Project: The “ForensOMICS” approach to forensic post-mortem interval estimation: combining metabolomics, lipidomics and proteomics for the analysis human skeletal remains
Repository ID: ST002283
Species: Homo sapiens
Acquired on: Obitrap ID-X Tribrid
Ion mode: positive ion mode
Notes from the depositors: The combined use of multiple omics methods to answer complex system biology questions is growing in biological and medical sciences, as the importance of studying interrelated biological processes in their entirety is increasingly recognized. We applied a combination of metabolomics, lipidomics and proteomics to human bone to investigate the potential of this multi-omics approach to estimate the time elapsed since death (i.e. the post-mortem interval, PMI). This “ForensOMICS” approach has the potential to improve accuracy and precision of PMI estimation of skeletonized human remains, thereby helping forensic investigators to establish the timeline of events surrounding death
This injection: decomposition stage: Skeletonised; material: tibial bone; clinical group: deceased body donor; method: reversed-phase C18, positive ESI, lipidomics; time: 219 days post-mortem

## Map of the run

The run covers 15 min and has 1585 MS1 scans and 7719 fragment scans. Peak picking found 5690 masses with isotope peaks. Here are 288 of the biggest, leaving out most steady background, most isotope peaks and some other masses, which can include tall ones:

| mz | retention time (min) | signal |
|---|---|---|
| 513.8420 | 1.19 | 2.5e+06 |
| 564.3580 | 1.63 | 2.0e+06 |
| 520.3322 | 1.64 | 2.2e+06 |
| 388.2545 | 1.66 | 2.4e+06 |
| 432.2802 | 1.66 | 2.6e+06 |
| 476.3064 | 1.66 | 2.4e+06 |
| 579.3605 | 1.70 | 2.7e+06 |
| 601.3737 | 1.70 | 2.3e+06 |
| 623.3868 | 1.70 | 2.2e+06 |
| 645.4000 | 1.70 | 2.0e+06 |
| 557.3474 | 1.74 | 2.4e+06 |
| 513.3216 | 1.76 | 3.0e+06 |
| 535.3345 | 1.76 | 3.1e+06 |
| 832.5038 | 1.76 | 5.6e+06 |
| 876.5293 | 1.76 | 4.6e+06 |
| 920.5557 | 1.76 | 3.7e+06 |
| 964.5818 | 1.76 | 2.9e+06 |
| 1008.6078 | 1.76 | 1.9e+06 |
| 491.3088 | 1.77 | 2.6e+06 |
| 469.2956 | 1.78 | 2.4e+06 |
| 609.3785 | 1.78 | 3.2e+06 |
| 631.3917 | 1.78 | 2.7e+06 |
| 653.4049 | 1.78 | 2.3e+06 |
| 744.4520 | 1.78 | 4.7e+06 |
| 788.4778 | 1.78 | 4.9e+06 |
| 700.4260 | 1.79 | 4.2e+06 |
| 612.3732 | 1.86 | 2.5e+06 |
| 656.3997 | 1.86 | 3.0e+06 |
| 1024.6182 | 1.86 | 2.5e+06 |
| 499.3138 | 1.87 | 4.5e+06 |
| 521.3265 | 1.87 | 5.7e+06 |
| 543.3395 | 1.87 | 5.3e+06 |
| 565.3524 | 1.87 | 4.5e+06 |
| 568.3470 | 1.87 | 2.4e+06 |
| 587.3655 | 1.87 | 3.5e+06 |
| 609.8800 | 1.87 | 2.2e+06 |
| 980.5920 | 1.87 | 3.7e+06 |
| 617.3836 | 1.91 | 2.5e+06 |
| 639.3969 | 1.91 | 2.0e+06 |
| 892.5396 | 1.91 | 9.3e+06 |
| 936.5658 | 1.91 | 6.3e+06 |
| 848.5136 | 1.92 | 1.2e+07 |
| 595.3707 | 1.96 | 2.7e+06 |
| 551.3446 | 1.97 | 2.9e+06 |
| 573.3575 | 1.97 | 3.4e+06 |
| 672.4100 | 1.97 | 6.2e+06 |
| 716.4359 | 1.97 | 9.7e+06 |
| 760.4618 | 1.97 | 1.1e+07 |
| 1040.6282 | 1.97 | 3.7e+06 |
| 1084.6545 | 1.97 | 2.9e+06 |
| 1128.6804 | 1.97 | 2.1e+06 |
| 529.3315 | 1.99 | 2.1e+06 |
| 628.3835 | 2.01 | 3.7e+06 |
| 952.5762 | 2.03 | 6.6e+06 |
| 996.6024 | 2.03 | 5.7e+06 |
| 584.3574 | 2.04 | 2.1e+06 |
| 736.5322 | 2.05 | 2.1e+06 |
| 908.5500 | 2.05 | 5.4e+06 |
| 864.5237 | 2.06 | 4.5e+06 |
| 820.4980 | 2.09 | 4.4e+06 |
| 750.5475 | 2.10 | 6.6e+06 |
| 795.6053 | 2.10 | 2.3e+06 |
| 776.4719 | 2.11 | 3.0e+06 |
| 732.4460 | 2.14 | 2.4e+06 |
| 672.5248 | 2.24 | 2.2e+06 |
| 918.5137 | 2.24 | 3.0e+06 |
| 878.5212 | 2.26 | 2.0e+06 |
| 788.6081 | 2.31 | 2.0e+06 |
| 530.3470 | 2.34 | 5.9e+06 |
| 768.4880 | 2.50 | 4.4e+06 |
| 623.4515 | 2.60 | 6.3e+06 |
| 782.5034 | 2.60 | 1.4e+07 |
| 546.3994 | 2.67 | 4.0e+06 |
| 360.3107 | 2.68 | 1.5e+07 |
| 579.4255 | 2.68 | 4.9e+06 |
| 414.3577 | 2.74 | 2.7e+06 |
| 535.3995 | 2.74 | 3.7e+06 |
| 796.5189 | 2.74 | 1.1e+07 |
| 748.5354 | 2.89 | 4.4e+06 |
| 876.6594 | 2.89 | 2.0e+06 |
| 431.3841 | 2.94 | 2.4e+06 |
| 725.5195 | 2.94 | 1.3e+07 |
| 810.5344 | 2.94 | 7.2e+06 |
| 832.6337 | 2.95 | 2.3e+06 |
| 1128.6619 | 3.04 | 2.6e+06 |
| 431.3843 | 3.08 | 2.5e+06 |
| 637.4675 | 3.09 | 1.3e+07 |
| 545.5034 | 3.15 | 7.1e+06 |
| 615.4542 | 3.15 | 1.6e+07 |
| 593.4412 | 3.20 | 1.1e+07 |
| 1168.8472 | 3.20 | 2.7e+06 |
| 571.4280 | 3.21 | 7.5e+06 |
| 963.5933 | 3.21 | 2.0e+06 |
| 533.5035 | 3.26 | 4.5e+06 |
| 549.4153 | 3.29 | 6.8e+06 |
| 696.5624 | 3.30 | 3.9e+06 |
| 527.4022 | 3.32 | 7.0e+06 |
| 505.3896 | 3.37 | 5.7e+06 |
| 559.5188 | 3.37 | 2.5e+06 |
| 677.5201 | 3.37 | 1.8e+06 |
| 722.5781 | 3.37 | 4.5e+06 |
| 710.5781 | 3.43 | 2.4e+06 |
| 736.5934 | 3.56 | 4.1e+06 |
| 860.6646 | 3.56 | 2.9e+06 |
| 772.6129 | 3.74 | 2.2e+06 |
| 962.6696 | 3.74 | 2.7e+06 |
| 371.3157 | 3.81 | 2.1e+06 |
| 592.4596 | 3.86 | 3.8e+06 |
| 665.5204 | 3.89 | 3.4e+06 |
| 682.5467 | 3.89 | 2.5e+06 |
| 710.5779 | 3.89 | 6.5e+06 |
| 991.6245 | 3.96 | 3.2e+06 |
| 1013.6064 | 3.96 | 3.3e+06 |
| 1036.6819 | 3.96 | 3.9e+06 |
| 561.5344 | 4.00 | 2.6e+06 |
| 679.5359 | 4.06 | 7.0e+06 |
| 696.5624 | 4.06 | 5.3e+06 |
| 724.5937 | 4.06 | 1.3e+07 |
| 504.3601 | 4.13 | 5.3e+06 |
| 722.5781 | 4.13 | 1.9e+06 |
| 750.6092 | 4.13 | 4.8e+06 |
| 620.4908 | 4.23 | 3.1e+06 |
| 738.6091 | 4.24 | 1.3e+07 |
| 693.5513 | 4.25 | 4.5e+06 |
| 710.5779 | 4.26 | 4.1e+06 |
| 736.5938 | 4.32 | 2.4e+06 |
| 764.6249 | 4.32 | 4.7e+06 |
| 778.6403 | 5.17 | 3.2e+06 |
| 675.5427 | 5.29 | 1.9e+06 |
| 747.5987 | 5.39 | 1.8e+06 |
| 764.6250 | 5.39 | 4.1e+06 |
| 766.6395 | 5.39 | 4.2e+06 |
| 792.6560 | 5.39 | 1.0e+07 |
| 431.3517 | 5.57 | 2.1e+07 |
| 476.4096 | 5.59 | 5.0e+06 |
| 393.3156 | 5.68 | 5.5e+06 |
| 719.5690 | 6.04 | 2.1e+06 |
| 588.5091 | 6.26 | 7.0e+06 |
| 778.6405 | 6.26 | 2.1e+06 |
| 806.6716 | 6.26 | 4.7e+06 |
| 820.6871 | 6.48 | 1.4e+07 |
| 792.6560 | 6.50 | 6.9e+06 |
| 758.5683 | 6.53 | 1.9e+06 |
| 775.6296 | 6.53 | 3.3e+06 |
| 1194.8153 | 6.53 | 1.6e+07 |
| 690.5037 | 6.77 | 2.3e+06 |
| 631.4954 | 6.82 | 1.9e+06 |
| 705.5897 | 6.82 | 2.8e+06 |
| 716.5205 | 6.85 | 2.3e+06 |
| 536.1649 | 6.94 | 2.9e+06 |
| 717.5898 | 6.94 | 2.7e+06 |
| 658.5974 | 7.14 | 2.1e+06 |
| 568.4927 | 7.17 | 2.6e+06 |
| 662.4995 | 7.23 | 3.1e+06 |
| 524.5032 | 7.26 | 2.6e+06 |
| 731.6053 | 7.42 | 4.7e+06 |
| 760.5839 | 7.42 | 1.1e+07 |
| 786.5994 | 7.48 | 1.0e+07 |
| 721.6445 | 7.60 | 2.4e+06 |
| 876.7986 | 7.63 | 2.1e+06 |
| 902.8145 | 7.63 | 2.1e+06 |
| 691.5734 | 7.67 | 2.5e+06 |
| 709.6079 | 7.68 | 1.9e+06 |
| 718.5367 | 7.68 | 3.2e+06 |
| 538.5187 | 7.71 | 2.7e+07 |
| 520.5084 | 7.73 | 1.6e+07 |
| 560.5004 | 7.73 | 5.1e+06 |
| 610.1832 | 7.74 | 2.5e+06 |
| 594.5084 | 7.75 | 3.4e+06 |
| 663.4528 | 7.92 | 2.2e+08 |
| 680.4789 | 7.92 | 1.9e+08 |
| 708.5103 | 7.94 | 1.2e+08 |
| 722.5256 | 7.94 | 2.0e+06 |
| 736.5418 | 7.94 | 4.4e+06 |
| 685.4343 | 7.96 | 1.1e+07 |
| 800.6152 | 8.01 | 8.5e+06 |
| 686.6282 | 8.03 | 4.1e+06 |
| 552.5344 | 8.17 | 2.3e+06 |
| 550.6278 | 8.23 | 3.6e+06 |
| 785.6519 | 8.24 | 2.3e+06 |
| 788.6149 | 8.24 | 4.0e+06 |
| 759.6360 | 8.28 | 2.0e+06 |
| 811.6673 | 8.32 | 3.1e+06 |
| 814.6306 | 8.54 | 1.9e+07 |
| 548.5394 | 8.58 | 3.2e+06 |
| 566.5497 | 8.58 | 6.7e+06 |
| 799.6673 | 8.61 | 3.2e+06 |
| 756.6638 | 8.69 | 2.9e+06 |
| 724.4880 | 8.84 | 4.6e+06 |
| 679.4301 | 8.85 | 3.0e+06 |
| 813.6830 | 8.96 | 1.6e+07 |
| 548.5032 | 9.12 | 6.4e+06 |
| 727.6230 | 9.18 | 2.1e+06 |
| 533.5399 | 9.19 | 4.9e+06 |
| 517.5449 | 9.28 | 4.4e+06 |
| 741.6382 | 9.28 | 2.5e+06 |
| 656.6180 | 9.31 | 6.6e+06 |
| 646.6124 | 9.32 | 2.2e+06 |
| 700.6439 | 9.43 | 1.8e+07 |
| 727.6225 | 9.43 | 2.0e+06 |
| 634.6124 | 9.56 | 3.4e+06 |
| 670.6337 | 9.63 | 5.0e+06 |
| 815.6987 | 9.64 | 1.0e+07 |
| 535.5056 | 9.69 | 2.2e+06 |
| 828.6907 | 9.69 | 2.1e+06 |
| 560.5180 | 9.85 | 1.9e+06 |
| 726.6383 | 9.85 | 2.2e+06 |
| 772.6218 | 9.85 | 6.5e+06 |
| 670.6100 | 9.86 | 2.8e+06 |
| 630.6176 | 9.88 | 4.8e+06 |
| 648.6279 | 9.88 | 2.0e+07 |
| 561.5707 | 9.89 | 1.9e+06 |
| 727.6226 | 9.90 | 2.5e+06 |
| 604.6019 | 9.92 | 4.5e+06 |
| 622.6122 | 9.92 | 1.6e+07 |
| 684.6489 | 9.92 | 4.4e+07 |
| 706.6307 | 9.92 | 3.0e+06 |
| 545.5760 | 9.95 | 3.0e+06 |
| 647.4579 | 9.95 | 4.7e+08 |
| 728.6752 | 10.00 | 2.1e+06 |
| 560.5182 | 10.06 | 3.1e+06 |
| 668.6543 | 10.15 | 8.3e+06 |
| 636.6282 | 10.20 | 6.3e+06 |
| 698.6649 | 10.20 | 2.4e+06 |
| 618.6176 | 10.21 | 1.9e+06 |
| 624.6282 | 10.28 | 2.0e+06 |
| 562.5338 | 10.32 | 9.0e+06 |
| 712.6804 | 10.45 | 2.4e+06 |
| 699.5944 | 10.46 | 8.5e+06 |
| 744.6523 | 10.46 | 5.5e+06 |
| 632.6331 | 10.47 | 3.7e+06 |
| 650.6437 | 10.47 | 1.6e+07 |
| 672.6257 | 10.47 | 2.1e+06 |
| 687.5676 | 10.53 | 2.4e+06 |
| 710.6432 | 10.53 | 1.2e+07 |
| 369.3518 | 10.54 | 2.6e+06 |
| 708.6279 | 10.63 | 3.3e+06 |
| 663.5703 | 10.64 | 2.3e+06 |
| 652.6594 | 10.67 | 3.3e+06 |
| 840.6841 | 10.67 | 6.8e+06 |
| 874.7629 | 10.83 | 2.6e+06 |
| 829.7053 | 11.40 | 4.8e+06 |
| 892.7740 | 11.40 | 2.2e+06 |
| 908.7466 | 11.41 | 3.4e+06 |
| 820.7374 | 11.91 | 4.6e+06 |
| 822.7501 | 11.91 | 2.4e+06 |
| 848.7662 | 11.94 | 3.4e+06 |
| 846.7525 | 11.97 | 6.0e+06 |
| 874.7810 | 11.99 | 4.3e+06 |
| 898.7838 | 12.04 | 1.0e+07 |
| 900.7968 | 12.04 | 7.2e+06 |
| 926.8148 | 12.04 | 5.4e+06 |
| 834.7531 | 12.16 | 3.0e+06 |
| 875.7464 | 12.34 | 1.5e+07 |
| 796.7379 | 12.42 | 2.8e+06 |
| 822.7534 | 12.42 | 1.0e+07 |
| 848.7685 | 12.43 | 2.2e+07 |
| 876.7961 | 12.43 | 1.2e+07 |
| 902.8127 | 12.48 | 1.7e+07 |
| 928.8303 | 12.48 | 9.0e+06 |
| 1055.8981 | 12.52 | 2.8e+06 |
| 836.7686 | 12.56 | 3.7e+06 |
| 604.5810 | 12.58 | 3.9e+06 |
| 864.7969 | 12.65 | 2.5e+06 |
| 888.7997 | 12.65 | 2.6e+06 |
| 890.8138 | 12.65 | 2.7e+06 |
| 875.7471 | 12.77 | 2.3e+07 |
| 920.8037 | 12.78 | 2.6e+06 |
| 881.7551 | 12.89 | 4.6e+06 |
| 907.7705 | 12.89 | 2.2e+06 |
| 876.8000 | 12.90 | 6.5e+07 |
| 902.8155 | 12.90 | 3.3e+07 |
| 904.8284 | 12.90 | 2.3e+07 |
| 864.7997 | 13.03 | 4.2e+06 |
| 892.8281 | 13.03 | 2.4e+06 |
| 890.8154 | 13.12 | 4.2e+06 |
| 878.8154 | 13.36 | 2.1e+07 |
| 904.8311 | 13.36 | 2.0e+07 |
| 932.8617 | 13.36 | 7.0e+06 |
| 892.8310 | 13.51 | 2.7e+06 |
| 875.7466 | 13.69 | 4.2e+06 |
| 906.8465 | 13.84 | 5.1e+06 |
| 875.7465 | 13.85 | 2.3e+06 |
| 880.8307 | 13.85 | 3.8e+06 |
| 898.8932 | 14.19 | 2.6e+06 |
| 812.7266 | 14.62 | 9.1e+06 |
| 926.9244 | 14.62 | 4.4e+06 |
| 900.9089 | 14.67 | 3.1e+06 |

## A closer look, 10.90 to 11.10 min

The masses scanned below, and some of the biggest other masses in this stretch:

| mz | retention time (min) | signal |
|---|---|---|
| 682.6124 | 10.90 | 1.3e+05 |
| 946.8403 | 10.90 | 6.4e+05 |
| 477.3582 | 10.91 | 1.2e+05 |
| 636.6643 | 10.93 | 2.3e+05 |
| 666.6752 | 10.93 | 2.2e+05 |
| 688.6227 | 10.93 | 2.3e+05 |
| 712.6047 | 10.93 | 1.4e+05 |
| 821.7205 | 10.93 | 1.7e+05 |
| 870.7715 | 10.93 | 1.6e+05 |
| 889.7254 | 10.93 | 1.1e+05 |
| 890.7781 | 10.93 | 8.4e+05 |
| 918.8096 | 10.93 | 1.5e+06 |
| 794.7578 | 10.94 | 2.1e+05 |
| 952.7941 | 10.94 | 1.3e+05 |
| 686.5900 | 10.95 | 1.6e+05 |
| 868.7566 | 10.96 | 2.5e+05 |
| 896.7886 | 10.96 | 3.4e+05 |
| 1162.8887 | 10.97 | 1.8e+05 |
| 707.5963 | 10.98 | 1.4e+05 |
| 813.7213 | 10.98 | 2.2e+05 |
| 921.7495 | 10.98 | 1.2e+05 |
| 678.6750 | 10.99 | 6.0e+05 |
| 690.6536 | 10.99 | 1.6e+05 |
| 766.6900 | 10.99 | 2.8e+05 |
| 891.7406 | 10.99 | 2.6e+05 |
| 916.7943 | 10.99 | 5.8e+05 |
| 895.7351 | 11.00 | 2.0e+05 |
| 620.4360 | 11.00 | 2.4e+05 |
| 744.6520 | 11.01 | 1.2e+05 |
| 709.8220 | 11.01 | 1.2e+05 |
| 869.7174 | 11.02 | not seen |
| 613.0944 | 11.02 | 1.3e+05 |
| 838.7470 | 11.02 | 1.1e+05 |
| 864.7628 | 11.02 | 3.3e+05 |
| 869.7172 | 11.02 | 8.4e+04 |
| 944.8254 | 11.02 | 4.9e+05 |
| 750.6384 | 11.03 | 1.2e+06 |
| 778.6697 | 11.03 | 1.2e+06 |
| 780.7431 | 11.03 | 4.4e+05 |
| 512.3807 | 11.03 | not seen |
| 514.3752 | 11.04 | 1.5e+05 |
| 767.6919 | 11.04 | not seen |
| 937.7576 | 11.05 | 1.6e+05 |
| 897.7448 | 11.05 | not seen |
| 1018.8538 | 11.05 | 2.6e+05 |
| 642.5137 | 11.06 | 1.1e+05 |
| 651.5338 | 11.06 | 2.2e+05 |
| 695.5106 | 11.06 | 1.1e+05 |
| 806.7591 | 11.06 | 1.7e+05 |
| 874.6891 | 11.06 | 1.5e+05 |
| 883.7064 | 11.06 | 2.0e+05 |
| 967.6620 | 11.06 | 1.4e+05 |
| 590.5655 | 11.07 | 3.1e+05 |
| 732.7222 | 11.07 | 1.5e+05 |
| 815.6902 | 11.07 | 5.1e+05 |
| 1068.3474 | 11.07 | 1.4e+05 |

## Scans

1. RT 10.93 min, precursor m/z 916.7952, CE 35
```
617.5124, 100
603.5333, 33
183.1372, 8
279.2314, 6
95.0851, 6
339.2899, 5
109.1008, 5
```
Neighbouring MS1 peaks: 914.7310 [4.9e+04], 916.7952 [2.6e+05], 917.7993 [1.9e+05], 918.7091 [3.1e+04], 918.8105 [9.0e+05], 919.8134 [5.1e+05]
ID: Ion formula probably C57H106NO7+.
Peak formulas, by exact mass: 95.0851 C7H11+ | 109.1008 C8H13+ | 183.1372 C11H19O2+ | 279.2314 C18H31O2+ | 603.5333 C39H71O4+ | 617.5124 C39H69O5+

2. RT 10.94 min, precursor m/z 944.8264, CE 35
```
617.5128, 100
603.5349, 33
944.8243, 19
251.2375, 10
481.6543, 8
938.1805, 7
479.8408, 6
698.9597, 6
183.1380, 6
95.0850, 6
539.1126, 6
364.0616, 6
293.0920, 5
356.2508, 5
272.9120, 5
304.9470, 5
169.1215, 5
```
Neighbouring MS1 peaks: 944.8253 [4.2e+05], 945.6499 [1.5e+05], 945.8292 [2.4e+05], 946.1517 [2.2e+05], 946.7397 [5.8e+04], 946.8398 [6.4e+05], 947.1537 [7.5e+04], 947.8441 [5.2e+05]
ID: Ion formula probably C59H110NO7+.
Peak formulas, by exact mass: 95.0850 C7H11+ | 169.1215 C10H17O2+ | 183.1380 C11H19O2+ | 603.5349 C39H71O4+ | 617.5128 C39H69O5+ | 944.8243 precursor

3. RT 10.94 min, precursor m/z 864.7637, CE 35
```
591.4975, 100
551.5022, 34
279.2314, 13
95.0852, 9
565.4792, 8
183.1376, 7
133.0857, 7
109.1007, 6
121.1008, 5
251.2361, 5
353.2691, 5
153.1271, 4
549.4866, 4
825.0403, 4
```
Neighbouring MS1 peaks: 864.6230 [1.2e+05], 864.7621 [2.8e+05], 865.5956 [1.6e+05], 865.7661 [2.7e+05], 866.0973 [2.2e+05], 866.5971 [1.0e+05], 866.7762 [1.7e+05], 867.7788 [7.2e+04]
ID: Ion formula probably C53H102NO7+.
Peak formulas, by exact mass: 95.0852 C7H11+ | 109.1007 C8H13+ | 121.1008 C9H13+ | 153.1271 C10H17O+ | 183.1376 C11H19O2+ | 251.2361 C17H31O+ | 279.2314 C18H31O2+ | 549.4866 C35H65O4+ | 551.5022 C35H67O4+ | 565.4792 C35H65O5+ | 591.4975 C37H67O5+

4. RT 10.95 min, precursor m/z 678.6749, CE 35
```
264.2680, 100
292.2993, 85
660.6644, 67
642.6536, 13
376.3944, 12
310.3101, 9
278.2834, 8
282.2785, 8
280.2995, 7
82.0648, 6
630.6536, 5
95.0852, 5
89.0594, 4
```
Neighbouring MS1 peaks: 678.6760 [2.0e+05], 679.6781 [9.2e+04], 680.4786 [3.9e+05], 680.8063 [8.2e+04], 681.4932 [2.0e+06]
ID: Fragments are those of a ceramide. Mass fits Cer 44:1;O2, C44H87NO3, as [M+H]+.
Peak formulas, by exact mass: 82.0648 C5H8N+ | 95.0852 C7H11+ | 264.2680 C18H34N+ | 278.2834 C19H36N+ | 280.2995 C19H38N+ | 282.2785 C18H36NO+ | 292.2993 C20H38N+ | 310.3101 C20H40NO+ | 630.6536 C43H84NO+ (loss of CH4O2) | 642.6536 C44H84NO+ (loss of 2 H2O) | 660.6644 C44H86NO2+ (loss of H2O)

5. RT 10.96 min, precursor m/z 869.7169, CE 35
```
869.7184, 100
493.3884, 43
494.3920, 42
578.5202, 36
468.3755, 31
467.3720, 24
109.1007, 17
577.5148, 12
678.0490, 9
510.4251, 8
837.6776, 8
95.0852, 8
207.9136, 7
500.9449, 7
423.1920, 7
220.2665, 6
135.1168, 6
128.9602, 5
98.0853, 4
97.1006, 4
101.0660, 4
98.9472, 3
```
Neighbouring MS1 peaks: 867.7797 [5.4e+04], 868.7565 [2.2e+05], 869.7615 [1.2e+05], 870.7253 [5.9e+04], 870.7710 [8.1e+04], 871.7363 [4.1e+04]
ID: Ion formula probably C53H98NaO7+.
Peak formulas, by exact mass: 95.0852 C7H11+ | 97.1006 C7H13+ | 109.1007 C8H13+ | 135.1168 C10H15+ | 467.3720 C28H51O5+ | 493.3884 C30H53O5+ | 577.5148 C35H70NaO4+ | 869.7184 precursor

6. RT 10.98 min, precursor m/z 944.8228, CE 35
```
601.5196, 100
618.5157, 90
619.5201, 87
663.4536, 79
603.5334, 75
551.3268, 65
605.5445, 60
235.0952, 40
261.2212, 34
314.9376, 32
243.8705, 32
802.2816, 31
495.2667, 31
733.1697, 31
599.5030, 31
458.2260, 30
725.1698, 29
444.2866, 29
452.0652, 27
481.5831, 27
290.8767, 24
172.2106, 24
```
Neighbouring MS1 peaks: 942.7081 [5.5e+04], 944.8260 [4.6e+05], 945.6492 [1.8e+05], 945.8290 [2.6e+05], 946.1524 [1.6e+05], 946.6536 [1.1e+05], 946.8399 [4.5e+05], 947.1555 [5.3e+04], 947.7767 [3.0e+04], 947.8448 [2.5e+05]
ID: Composition C59H110NO7+; not identified further. A better scan would help confirm this.

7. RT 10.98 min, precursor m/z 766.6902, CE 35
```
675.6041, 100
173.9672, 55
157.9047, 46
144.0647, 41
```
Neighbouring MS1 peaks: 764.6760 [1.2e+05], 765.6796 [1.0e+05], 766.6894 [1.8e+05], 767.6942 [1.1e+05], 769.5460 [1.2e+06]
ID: Composition C47H92NO6+; not identified further. A better scan would help confirm this. Much of the strong signal is not assigned to this ion.

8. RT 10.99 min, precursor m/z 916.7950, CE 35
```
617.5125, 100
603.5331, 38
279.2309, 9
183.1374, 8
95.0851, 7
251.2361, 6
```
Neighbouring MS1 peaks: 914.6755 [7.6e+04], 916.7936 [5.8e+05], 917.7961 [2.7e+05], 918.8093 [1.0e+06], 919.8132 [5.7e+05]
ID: Ion formula probably C57H106NO7+.
Peak formulas, by exact mass: 95.0851 C7H11+ | 183.1374 C11H19O2+ | 251.2361 C17H31O+ | 279.2309 C18H31O2+ | 603.5331 C39H71O4+ | 617.5125 C39H69O5+

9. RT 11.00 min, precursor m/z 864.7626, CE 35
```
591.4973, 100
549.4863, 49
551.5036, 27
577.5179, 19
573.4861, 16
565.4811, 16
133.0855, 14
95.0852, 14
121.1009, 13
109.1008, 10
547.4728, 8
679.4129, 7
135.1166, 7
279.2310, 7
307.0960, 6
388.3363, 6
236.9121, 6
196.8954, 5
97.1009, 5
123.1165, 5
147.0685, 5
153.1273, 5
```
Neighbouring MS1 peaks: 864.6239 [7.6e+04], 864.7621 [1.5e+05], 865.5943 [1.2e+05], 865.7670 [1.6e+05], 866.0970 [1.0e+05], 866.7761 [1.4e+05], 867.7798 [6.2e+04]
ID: Ion formula probably C53H102NO7+.
Peak formulas, by exact mass: 95.0852 C7H11+ | 97.1009 C7H13+ | 109.1008 C8H13+ | 121.1009 C9H13+ | 123.1165 C9H15+ | 135.1166 C10H15+ | 153.1273 C10H17O+ | 279.2310 C18H31O2+ | 549.4863 C35H65O4+ | 551.5036 C35H67O4+ | 565.4811 C35H65O5+ | 577.5179 C37H69O4+ | 591.4973 C37H67O5+

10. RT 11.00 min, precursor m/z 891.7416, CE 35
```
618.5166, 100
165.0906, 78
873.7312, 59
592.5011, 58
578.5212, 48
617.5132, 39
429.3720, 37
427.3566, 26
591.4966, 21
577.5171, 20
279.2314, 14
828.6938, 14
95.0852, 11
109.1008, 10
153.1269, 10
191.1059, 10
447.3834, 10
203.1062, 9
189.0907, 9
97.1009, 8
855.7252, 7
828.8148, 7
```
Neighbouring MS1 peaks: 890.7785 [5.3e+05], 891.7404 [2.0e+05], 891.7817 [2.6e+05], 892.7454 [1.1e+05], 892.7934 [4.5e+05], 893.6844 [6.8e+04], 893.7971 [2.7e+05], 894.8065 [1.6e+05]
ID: Ion formula probably C58H99O6+. This ion alone may not settle the call. (p = 0.62) The spectrum may be mixed.
Peak formulas, by exact mass: 95.0852 C7H11+ | 97.1009 C7H13+ | 109.1008 C8H13+ | 153.1269 C10H17O+ | 165.0906 C10H13O2+ | 189.0907 C12H13O2+ | 191.1059 C12H15O2+ | 203.1062 C13H15O2+ | 279.2314 C18H31O2+ | 427.3566 C29H47O2+ | 429.3720 C29H49O2+ | 447.3834 C29H51O3+ | 577.5171 C37H69O4+ | 591.4966 C37H67O5+ | 617.5132 C39H69O5+ | 828.6938 C56H92O4+• | 873.7312 C58H97O5+ (loss of H2O)

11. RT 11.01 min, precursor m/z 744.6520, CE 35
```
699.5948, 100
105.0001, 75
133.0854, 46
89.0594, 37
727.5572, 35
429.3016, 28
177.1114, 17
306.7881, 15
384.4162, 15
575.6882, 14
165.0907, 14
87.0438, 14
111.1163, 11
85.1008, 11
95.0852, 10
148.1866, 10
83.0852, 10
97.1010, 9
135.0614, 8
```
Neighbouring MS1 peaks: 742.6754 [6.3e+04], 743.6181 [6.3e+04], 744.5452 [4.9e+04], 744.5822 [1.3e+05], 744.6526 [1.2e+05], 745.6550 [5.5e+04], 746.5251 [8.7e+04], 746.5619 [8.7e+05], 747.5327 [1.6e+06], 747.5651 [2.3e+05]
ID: Neutral losses: C2H7N to 699.5948. Fragments with one fitting formula: 165.0907 C10H13O2+, 111.1163 C8H15+, 97.1010 C7H13+, 95.0852 C7H11+, 89.0594 C4H9O2+, 87.0438 C4H7O2+, 85.1008 C6H13+, 83.0852 C6H11+. Commonly read as 89.0594 (polyethylene glycol unit), though other structures fit. No formula scored well. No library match. The spectrum may be mixed.

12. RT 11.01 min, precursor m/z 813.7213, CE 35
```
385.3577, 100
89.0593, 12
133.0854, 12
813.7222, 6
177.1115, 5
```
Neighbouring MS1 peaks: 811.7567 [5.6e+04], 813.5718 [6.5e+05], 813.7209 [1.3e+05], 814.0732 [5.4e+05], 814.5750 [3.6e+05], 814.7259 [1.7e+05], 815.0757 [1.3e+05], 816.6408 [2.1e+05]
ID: Fragments with one fitting formula: 89.0593 C4H9O2+. No formula scored well. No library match. The spectrum may be mixed.

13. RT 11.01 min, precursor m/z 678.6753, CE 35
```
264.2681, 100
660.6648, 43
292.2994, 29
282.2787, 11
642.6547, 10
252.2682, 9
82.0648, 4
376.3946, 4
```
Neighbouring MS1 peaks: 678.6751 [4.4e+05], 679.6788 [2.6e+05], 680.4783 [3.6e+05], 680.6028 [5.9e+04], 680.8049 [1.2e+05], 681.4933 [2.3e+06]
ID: Fragments are those of a ceramide. Mass fits Cer 18:1;O2/26:0, C44H87NO3, as [M+H]+. Double-bond positions are not determined.
Peak formulas, by exact mass: 82.0648 C5H8N+ | 252.2682 C17H34N+ | 264.2681 C18H34N+ | 282.2787 C18H36NO+ | 292.2994 C20H38N+ | 642.6547 C44H84NO+ (loss of 2 H2O) | 660.6648 C44H86NO2+ (loss of H2O)

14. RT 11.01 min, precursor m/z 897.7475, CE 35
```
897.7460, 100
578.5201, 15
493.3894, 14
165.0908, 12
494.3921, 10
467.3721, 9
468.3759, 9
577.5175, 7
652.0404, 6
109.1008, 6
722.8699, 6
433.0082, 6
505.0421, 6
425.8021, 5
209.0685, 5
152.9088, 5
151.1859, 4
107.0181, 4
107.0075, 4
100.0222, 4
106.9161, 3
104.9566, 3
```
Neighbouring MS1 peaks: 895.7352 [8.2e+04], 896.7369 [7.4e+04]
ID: Composition C55H102NaO7+; not identified further. A better scan would help confirm this.

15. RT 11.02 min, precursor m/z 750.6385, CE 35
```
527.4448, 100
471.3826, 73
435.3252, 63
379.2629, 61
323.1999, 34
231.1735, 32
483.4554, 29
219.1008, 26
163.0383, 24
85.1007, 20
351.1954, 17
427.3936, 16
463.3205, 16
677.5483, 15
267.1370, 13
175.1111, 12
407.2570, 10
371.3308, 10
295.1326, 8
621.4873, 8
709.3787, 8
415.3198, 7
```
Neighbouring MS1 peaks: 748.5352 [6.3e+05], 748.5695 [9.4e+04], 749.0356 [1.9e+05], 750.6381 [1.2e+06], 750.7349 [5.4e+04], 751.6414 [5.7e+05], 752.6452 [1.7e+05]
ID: Formula only (level 4): C49H80O4, [M+NH4]+.
Peak formulas, by exact mass: 85.1007 C6H13+ | 163.0383 C9H7O3+ | 175.1111 C12H15O+ | 219.1008 C13H15O3+ | 231.1735 C16H23O+ | 267.1370 C18H19O2+ | 295.1326 C19H19O3+ | 323.1999 C22H27O2+ | 351.1954 C23H27O3+ | 371.3308 C26H43O+ | 379.2629 C26H35O2+ | 407.2570 C27H35O3+ | 415.3198 C27H43O3+ | 427.3936 C30H51O+ | 435.3252 C30H43O2+ | 471.3826 C31H51O3+ | 483.4554 C34H59O+ | 527.4448 C35H59O3+ | 621.4873 C41H65O4+ | 677.5483 C45H73O4+ (loss of C4H11N)

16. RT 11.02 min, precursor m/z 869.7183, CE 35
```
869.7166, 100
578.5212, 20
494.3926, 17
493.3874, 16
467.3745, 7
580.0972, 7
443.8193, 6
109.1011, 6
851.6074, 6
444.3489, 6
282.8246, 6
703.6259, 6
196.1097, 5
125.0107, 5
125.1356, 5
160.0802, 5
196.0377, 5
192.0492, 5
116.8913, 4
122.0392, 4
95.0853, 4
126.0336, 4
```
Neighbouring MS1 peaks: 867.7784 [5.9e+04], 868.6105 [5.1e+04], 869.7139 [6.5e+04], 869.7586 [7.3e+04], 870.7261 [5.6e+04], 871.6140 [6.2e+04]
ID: Composition C53H98NaO7+; not identified further. A better scan would help confirm this. The spectrum may be mixed.

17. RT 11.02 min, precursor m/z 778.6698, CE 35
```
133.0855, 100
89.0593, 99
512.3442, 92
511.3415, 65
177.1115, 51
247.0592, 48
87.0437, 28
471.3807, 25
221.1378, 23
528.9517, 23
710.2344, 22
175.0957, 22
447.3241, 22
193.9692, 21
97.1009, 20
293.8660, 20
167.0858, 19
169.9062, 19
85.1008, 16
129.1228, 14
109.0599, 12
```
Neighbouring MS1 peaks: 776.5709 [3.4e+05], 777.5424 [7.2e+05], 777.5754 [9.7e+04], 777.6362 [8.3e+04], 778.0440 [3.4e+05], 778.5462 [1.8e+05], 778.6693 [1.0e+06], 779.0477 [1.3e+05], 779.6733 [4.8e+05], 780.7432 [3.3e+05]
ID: Fragments with one fitting formula: 97.1009 C7H13+, 89.0593 C4H9O2+, 87.0437 C4H7O2+, 85.1008 C6H13+. Commonly read as 89.0593 (polyethylene glycol unit), though other structures fit. No formula scored well. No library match.

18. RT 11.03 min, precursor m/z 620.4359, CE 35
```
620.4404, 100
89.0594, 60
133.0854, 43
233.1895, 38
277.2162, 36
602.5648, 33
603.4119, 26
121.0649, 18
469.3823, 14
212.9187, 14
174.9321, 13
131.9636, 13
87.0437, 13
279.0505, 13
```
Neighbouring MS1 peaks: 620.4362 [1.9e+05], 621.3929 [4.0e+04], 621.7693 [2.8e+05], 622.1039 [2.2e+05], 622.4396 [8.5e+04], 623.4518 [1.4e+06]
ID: Fragments with one fitting formula: 121.0649 C8H9O+, 89.0594 C4H9O2+, 87.0437 C4H7O2+. Commonly read as 89.0594 (polyethylene glycol unit), though other structures fit. No formula scored well. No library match.

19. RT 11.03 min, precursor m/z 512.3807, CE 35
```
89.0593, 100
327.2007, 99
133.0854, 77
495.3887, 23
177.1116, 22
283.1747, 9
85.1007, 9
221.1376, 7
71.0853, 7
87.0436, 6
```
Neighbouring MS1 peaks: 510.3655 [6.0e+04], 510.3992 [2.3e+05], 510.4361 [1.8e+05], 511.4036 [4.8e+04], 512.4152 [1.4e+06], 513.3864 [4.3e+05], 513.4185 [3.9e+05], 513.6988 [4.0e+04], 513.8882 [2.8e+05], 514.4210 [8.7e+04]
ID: Fragments with one fitting formula: 89.0593 C4H9O2+, 87.0436 C4H7O2+, 85.1007 C6H13+, 71.0853 C5H11+. Commonly read as 89.0593 (polyethylene glycol unit), though other structures fit. No formula scored well. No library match.

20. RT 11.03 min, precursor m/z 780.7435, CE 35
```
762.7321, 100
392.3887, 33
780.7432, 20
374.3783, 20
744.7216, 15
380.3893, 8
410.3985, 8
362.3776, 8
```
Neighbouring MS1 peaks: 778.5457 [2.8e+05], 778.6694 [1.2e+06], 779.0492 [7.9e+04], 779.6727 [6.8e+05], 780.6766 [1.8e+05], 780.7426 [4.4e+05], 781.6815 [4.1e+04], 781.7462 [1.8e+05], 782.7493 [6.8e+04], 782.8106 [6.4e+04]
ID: A weak lead: Cer 49:1;O4, C49H97NO5, [M+H]+. (p = 0.62).
Peak formulas, by exact mass: 362.3776 C25H48N+ | 374.3783 C26H48N+ | 392.3887 C26H50NO+ | 410.3985 C26H52NO2+ | 744.7216 C49H94NO3+ (loss of 2 H2O) | 762.7321 C49H96NO4+ (loss of H2O) | 780.7432 precursor

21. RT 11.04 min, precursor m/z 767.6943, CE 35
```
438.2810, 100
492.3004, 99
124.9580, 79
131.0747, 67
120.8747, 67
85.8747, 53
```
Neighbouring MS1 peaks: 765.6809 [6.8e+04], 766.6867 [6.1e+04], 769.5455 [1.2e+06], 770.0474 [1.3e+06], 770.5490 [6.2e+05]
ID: Ion formula probably C47H92NO6+. The selected precursor is its M+1 isotope peak.

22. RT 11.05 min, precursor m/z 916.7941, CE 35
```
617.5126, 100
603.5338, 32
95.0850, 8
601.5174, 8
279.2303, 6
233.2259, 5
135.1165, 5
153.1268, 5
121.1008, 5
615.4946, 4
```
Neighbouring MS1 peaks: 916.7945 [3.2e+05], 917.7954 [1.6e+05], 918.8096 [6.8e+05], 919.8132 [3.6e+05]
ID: Ion formula probably C57H106NO7+.
Peak formulas, by exact mass: 95.0850 C7H11+ | 121.1008 C9H13+ | 135.1165 C10H15+ | 153.1268 C10H17O+ | 233.2259 C17H29+ | 279.2303 C18H31O2+ | 601.5174 C39H69O4+ | 603.5338 C39H71O4+ | 615.4946 C39H67O5+ | 617.5126 C39H69O5+

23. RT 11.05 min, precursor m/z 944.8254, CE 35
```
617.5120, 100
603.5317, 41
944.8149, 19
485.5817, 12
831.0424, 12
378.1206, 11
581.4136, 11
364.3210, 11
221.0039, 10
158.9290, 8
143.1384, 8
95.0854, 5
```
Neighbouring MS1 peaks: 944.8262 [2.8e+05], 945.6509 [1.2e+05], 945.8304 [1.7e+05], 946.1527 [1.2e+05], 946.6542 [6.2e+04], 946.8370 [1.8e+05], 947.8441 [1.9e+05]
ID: Ion formula probably C59H110NO7+.
Peak formulas, by exact mass: 95.0854 C7H11+ | 364.3210 C23H42NO2+ | 603.5317 C39H71O4+ | 617.5120 C39H69O5+ | 944.8149 precursor

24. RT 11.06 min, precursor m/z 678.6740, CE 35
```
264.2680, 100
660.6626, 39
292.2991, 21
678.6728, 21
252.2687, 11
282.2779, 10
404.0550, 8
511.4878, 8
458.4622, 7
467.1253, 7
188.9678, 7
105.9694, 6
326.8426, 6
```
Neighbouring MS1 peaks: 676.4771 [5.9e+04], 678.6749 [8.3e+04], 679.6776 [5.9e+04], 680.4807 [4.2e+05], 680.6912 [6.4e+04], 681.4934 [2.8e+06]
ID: Fragments are those of a ceramide. Mass fits Cer 18:1;O2/26:0, C44H87NO3, as [M+H]+.
Peak formulas, by exact mass: 252.2687 C17H34N+ | 264.2680 C18H34N+ | 282.2779 C18H36NO+ | 292.2991 C20H38N+ | 660.6626 C44H86NO2+ (loss of H2O) | 678.6728 precursor

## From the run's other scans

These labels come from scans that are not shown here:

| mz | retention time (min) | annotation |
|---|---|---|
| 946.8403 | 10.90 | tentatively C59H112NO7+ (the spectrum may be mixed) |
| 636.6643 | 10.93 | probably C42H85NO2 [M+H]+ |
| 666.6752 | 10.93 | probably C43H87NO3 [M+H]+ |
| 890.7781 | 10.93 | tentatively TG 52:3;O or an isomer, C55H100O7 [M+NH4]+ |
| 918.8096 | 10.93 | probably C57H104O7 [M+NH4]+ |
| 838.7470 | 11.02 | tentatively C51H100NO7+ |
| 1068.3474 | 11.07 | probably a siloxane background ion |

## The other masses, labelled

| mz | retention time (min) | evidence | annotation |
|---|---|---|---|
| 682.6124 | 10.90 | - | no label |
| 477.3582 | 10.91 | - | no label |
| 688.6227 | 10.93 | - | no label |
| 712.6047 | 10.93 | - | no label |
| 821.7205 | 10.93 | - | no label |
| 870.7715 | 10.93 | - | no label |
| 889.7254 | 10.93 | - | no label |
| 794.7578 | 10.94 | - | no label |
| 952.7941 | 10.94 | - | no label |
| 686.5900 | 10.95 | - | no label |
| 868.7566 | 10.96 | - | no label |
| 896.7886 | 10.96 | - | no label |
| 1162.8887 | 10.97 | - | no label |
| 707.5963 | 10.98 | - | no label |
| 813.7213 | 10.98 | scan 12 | no label |
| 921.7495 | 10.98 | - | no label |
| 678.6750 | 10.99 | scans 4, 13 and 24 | Cer 44:1;O2, C44H87NO3 [M+H]+ |
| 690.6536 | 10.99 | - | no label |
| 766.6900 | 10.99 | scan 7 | probably C47H92NO6+ (the spectrum may be mixed) |
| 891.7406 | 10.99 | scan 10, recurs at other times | tentatively C58H99O6+ (the spectrum may be mixed) (perhaps background, or a peak's tail) |
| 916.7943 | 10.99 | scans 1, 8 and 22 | tentatively C57H106NO7+ |
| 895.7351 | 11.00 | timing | probably [M+Na]+ of the molecule that gives 890.7781 (tentatively TG 52:3;O or an isomer) |
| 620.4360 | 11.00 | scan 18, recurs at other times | no label (perhaps background, or a peak's tail) |
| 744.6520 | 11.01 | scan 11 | no label |
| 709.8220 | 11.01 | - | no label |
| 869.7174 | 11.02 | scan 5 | tentatively C53H98NaO7+ (not in the survey scan, so doubtful) |
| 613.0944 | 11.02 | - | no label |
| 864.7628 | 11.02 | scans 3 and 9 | tentatively C53H102NO7+ |
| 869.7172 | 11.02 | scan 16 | probably C53H98NaO7+ (the spectrum may be mixed) |
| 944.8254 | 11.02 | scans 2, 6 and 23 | tentatively C59H110NO7+ |
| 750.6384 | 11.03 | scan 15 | probably C49H80O4 [M+NH4]+ |
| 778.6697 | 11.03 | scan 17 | no label |
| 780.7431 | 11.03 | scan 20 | tentatively Cer 49:1;O4, C49H97NO5 [M+H]+ |
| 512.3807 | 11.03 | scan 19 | no label |
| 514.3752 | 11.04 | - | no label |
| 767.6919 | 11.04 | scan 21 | perhaps an isotope peak of C47H92NO6+ (not in the survey scan, so doubtful) |
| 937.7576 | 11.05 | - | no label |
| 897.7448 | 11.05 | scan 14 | probably C55H102NaO7+ (not in the survey scan, so doubtful) |
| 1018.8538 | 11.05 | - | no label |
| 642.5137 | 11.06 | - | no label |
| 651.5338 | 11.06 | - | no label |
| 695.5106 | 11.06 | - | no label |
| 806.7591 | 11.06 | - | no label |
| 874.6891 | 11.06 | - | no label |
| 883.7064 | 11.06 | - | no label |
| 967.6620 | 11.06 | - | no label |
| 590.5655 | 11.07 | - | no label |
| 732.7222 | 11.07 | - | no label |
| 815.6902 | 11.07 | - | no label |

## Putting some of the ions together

- At 10.93 min, 2 masses probably come from one molecule, tentatively TG 52:3;O or an isomer (C55H100O7): 890.7781 [M+NH4]+ and 895.7351 [M+Na]+.